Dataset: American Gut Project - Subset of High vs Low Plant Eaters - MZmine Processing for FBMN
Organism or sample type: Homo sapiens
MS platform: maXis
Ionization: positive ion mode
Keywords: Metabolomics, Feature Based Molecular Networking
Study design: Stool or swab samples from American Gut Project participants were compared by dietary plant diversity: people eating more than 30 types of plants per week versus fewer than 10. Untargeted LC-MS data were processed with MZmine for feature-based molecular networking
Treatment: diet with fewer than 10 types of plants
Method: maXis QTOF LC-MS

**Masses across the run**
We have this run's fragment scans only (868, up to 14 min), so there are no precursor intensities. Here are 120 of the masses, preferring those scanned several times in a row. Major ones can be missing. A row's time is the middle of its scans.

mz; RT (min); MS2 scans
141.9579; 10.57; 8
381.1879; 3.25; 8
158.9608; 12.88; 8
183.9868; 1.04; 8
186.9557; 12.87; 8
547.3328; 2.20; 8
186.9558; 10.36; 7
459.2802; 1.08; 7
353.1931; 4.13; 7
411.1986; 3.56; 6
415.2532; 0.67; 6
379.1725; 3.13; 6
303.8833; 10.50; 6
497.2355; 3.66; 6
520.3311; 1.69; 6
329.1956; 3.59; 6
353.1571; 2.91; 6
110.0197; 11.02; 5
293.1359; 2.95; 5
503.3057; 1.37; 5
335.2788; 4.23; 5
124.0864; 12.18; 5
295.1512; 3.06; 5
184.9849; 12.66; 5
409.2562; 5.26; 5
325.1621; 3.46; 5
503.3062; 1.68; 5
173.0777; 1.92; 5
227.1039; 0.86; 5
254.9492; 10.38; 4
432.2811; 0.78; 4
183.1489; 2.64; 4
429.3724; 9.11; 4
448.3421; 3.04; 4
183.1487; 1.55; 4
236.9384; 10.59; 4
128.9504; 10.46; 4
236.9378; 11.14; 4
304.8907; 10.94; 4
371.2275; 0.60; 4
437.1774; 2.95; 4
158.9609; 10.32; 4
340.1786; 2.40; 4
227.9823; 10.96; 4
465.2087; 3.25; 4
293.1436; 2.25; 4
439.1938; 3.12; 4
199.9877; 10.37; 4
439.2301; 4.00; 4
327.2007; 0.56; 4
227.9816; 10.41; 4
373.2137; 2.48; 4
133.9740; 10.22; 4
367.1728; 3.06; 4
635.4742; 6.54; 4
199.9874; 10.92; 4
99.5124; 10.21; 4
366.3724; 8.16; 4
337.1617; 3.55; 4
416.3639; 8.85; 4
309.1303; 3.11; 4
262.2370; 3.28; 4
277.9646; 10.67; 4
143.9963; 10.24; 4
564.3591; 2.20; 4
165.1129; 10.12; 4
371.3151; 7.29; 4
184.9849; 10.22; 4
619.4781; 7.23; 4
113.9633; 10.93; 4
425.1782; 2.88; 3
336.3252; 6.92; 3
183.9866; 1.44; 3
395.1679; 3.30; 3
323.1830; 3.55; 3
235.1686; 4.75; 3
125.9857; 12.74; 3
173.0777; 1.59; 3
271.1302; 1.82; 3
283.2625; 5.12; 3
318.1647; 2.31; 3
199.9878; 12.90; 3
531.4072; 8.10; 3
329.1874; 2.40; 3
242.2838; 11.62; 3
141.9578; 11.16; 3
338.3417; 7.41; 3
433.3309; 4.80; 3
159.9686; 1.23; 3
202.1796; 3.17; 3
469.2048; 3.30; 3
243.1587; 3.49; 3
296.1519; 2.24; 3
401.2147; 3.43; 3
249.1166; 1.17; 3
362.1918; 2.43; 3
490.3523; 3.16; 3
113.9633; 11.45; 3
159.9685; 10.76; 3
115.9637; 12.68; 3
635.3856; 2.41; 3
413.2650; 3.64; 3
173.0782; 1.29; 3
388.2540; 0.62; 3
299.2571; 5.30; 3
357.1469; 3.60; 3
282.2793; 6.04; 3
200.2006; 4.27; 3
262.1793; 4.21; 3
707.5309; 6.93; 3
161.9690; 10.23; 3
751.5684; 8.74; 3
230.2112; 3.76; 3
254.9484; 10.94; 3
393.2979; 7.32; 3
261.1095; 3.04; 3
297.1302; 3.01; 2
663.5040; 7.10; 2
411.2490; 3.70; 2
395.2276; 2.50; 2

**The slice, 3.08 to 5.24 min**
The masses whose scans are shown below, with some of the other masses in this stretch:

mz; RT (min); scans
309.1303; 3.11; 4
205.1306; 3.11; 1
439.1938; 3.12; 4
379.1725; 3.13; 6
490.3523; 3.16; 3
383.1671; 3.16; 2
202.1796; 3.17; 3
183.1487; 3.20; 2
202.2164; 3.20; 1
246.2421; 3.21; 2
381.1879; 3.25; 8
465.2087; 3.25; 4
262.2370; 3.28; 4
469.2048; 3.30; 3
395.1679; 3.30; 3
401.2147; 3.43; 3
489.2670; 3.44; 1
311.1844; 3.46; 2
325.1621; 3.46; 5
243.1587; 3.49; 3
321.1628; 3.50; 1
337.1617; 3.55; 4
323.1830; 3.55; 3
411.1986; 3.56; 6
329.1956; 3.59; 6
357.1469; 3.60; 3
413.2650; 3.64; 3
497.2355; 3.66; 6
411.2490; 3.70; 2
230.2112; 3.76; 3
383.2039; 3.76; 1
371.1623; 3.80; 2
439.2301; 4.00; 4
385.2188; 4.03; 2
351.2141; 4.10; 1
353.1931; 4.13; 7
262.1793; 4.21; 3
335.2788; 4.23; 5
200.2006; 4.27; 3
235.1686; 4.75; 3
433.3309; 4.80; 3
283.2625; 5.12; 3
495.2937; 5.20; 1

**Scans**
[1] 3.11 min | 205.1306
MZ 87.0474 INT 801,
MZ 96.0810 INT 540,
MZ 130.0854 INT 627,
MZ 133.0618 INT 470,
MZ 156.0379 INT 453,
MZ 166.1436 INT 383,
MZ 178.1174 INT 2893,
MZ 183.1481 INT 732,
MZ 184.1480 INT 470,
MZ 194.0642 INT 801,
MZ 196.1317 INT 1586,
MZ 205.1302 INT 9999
Ion formula C10H18N2NaO+; adduct and structure open. This ion alone may not settle the call.

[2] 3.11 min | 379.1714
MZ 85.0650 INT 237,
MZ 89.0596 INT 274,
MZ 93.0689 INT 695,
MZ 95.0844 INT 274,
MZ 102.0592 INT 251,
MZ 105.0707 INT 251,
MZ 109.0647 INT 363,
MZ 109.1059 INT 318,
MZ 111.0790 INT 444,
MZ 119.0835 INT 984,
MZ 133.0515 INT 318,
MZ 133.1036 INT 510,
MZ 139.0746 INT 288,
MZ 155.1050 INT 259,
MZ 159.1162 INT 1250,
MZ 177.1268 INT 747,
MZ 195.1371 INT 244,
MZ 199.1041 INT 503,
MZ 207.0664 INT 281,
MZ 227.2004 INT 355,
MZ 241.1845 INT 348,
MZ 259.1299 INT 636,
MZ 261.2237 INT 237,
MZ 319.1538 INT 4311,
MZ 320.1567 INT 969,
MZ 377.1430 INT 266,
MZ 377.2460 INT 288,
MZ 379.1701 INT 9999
C18H28NaO7+; most likely C18H28O7 as [M+Na]+. No structure assigned. This scan alone may not settle the call.
Peak assignments: 379.1701: C18H28NaO7+ precursor | 319.1538: C18H23O5+ | 259.1299: C14H20NaO3+ | 227.2004: C14H27O2+ | 195.1371: C12H19O2+ | 177.1268: C12H17O+ | 159.1162: C12H15+ | 139.0746: C8H11O2+ | 109.0647: C7H9O+ | 95.0844: C7H11+ | 93.0689: C7H9+ | 89.0596: C4H9O2+ | 85.0650: C5H9O+

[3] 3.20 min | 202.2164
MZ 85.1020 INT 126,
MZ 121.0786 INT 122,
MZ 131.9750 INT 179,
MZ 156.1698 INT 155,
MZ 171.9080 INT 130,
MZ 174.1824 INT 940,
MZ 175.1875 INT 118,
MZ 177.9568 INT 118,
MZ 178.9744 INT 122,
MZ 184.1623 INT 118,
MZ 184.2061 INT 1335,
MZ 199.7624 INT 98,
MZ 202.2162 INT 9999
Best ion formula, uncertain: C12H28NO+.
Peak assignments: 202.2162: C12H28NO+ precursor | 184.2061: C12H26N+ (loss of H2O)
Structure candidates for C12H27NO [M+H]+, most likely first: 12-aminododecan-1-ol, NCCCCCCCCCCCCO 0.11 | 1-aminododecan-2-ol, CCCCCCCCCCC(O)CN 0.07 | not listed 0.82

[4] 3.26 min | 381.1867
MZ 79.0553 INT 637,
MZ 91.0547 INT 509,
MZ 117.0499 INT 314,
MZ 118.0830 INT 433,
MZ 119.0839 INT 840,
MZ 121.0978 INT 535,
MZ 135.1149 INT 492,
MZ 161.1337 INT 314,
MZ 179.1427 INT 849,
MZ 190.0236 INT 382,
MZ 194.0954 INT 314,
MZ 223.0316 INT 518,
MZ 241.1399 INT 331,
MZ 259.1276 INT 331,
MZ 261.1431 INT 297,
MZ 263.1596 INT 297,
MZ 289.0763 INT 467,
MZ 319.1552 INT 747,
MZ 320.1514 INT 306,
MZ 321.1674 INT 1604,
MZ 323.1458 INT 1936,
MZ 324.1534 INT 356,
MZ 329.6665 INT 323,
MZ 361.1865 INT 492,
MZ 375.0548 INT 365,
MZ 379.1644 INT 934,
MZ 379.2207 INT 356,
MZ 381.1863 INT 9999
Ion formula C18H30NaO7+; adduct and structure open. This scan alone may not settle the call.

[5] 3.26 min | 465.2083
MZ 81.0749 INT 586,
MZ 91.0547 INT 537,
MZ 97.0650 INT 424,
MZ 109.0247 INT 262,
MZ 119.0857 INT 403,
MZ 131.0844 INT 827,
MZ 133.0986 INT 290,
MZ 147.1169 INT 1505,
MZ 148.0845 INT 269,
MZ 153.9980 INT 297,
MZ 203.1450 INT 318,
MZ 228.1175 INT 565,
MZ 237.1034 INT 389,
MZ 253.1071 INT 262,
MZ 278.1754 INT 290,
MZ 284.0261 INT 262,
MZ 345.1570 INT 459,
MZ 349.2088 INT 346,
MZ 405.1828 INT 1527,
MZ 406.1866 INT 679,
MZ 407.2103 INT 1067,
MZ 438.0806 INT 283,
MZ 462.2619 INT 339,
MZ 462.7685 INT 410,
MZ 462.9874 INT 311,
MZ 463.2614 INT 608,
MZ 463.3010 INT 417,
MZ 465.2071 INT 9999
Ion formula C22H34NaO9+; adduct and structure open. This scan alone may not settle the call.

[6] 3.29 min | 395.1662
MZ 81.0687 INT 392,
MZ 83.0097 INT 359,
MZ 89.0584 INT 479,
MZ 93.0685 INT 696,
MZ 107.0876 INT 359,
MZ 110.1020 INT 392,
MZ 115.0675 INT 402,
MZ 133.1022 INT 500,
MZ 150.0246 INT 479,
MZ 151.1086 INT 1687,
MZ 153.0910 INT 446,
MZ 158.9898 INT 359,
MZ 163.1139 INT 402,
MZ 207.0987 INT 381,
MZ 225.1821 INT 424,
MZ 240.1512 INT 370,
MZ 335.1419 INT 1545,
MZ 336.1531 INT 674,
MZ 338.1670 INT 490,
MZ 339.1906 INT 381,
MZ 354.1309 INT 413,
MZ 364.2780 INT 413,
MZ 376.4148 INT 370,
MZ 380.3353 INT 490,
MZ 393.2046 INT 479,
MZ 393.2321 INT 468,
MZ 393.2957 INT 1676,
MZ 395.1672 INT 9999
Best ion formula, uncertain: C18H28NaO8+. This scan alone may not settle the call.

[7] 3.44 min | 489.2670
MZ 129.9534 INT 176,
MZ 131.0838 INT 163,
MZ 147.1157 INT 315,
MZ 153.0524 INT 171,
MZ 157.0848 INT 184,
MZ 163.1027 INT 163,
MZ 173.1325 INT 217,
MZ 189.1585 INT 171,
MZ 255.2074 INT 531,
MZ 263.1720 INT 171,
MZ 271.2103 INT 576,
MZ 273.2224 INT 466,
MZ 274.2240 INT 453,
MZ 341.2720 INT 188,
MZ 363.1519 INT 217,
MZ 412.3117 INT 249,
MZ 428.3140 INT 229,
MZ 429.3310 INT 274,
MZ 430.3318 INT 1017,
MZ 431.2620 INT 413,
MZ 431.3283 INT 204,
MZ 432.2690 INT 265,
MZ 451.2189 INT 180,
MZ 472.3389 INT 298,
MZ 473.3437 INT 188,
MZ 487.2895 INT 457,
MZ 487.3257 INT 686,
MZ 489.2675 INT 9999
Ion formula C22H42NaO10+; adduct and structure open. This scan alone may not settle the call.

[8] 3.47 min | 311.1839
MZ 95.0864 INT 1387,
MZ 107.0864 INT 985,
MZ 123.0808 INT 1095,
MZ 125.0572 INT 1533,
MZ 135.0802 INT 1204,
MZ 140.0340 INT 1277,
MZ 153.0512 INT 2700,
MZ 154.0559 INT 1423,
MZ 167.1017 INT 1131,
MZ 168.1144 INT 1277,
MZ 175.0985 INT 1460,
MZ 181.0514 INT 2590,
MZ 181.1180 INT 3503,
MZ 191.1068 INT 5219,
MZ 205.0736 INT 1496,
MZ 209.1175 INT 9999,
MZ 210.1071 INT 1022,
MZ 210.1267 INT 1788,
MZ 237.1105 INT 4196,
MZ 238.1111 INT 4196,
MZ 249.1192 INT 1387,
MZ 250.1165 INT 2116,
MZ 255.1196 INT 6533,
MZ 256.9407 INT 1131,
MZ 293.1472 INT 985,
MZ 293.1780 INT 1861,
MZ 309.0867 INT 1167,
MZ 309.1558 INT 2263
Best ion formula, uncertain: C17H27O5+. This scan alone may not settle the call. Some main peaks are unassigned, so the spectrum may be mixed.

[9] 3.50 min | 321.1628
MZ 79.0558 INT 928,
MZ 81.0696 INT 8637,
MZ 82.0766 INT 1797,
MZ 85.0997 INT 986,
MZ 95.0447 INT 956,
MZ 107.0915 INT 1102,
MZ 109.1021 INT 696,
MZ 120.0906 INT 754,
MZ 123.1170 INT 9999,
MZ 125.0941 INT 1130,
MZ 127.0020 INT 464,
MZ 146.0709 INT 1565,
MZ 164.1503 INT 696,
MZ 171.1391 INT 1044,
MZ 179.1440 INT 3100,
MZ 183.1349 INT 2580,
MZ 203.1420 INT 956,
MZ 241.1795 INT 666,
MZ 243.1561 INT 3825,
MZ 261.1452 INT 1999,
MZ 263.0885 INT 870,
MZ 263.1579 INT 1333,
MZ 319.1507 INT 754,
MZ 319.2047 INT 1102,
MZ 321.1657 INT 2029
Formula: undetermined. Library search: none.

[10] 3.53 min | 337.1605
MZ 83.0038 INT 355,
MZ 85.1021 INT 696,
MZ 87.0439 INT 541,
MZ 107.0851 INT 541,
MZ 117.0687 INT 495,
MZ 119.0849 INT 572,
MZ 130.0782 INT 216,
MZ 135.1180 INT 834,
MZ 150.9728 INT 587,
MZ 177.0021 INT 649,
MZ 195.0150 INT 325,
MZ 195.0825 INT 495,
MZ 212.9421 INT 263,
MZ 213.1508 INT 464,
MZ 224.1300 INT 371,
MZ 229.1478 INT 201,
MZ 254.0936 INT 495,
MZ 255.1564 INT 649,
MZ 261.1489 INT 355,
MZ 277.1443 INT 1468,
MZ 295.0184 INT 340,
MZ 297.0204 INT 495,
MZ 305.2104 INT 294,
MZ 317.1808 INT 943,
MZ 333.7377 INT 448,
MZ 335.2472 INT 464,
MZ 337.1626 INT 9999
Formula: undetermined. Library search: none.

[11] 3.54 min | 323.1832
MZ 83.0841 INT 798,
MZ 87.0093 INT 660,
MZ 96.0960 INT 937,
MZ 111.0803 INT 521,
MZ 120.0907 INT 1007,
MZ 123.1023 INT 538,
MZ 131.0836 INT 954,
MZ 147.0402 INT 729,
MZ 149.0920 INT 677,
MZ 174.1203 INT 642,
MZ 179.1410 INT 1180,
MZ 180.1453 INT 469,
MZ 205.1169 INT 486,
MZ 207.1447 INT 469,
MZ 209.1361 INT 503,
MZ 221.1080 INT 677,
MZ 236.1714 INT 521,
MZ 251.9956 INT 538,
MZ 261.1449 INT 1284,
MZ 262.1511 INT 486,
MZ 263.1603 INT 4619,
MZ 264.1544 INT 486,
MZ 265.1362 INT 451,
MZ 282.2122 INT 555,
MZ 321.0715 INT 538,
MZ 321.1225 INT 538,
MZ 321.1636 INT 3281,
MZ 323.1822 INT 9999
Best ion formula, uncertain: C16H28NaO5+.

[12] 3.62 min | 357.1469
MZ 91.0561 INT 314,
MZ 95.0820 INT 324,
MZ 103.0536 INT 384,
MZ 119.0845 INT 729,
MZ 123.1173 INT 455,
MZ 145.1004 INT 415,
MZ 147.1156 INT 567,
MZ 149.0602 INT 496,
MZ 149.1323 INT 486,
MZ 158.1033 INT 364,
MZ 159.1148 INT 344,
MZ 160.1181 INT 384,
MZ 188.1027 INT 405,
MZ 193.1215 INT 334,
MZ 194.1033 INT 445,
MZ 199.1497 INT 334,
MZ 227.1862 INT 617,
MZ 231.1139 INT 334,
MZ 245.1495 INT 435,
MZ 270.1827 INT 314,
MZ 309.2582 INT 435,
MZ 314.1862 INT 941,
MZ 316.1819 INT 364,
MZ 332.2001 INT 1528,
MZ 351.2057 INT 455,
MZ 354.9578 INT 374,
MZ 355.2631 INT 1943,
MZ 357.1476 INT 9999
Formula: undetermined. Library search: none.

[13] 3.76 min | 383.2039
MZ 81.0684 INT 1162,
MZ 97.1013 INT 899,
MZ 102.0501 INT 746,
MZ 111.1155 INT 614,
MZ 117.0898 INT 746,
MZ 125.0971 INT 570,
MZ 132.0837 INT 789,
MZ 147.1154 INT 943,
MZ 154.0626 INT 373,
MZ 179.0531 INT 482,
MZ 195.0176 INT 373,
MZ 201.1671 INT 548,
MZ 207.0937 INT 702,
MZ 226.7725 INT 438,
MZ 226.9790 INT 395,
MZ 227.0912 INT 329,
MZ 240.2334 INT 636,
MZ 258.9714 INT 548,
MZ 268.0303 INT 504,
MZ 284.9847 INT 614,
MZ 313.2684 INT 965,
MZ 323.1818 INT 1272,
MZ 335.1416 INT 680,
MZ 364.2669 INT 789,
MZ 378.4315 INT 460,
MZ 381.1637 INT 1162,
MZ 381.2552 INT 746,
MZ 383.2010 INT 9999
Precursor loses C2H4O2 to 323.1818. Formula: undetermined. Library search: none.

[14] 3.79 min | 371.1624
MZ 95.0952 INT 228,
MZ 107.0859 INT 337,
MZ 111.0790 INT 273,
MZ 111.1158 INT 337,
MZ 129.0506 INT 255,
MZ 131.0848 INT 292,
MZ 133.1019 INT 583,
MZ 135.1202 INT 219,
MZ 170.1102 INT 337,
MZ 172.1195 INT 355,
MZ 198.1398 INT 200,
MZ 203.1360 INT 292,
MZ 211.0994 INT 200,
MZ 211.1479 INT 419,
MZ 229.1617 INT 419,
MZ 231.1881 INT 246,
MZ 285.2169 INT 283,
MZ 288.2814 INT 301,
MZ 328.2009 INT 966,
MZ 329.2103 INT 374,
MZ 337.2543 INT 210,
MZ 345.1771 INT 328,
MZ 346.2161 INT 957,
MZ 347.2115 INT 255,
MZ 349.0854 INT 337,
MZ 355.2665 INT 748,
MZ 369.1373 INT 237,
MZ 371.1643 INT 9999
Formula: undetermined. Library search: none.

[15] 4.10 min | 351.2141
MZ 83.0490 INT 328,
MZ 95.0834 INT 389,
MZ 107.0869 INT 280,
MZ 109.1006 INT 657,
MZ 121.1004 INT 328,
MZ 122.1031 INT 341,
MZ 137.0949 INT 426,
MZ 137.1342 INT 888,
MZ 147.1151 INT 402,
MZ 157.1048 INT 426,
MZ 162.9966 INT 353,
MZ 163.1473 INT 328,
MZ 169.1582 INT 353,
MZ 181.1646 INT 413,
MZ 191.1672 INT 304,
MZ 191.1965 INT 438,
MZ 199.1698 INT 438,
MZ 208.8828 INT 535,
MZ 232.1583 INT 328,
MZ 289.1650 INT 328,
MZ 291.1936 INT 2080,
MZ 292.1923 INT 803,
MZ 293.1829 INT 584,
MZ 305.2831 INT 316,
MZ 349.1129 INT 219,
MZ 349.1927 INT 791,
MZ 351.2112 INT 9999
Best ion formula, uncertain: C18H32NaO5+.

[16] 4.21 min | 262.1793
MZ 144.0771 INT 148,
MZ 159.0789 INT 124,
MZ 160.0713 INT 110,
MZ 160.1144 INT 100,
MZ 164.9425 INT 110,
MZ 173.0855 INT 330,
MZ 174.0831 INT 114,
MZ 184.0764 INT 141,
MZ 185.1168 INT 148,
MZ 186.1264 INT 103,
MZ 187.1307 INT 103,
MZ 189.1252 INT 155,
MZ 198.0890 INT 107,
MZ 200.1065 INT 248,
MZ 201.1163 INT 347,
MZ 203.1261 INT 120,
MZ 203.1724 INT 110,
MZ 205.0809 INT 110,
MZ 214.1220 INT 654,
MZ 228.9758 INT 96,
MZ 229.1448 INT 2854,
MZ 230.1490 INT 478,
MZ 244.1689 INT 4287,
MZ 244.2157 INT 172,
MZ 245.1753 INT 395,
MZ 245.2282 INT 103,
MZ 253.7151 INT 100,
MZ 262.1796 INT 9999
C16H24NO2+; most likely C16H23NO2 as [M+H]+. No structure assigned. This scan alone may not settle the call.
Peak assignments: 262.1796: C16H24NO2+ precursor | 244.1689: C16H22NO+ (loss of H2O) | 229.1448: C15H19NO+• | 214.1220: C14H16NO+ | 200.1065: C13H14NO+

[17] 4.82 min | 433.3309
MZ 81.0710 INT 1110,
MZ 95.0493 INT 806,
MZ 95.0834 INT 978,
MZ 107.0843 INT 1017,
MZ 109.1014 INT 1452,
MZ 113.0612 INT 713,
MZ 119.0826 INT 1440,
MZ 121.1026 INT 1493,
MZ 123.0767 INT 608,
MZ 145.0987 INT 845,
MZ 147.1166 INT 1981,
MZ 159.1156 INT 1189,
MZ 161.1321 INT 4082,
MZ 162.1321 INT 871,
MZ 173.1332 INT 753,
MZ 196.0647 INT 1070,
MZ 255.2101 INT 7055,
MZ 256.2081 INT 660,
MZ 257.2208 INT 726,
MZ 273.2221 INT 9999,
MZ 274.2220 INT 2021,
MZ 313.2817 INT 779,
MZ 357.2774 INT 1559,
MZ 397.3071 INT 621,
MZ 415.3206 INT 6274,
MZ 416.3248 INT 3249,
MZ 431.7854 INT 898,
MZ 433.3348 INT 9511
Precursor loses H2O to 415.3206. Tentative formulas, best first: C27H45O4+ 0.96. If C27H45O4+: fragments: 415.3206 C27H43O3+, 397.3071 C27H41O2+, 357.2774 C24H37O2+, 273.2221 C19H29O+, 255.2101 C19H27+, 161.1321 C12H17+, 159.1156 C12H15+, 147.1166 C11H15+, 109.1014 C8H13+, 95.0493 C6H7O+. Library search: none.

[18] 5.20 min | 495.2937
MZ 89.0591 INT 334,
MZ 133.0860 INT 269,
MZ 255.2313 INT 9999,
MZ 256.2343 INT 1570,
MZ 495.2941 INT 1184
Best ion formula, uncertain: C25H44NaO8+. This scan alone may not settle the call.
Peak assignments: 495.2941: C25H44NaO8+ precursor | 255.2313: C16H31O2+

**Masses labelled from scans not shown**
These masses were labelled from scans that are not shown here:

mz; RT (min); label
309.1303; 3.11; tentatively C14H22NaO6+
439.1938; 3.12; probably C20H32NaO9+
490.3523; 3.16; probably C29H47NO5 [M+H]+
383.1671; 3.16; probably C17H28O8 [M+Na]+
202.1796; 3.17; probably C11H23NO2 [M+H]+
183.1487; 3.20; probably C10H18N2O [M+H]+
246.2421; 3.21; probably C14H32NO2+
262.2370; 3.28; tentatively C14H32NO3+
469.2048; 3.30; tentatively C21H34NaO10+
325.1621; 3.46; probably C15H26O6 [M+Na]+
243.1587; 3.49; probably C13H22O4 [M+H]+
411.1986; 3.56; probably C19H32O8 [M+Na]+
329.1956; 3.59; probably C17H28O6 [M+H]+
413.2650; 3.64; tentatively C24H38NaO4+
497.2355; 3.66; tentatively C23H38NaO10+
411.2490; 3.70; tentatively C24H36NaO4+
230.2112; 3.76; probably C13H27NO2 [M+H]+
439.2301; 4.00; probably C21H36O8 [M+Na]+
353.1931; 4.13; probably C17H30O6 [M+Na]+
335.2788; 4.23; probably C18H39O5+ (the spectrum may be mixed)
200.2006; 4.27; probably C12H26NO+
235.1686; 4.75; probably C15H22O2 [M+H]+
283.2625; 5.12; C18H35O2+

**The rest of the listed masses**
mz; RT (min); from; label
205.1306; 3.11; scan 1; probably C10H18N2NaO+
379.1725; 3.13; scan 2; probably C18H28O7 [M+Na]+
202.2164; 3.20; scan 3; tentatively C12H28NO+
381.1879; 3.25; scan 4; probably C18H30NaO7+
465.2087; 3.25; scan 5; probably C22H34NaO9+
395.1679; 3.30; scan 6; tentatively C18H28NaO8+
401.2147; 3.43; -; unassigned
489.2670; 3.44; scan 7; probably C22H42NaO10+
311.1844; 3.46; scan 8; tentatively C17H27O5+ (the spectrum may be mixed)
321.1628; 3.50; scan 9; unassigned
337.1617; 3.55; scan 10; unassigned
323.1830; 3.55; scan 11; tentatively C16H28NaO5+
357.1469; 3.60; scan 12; unassigned
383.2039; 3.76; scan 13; unassigned
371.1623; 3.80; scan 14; unassigned
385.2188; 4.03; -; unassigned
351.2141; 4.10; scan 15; tentatively C18H32NaO5+
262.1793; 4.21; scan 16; probably C16H23NO2 [M+H]+
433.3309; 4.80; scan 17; unassigned
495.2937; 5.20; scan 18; tentatively C25H44NaO8+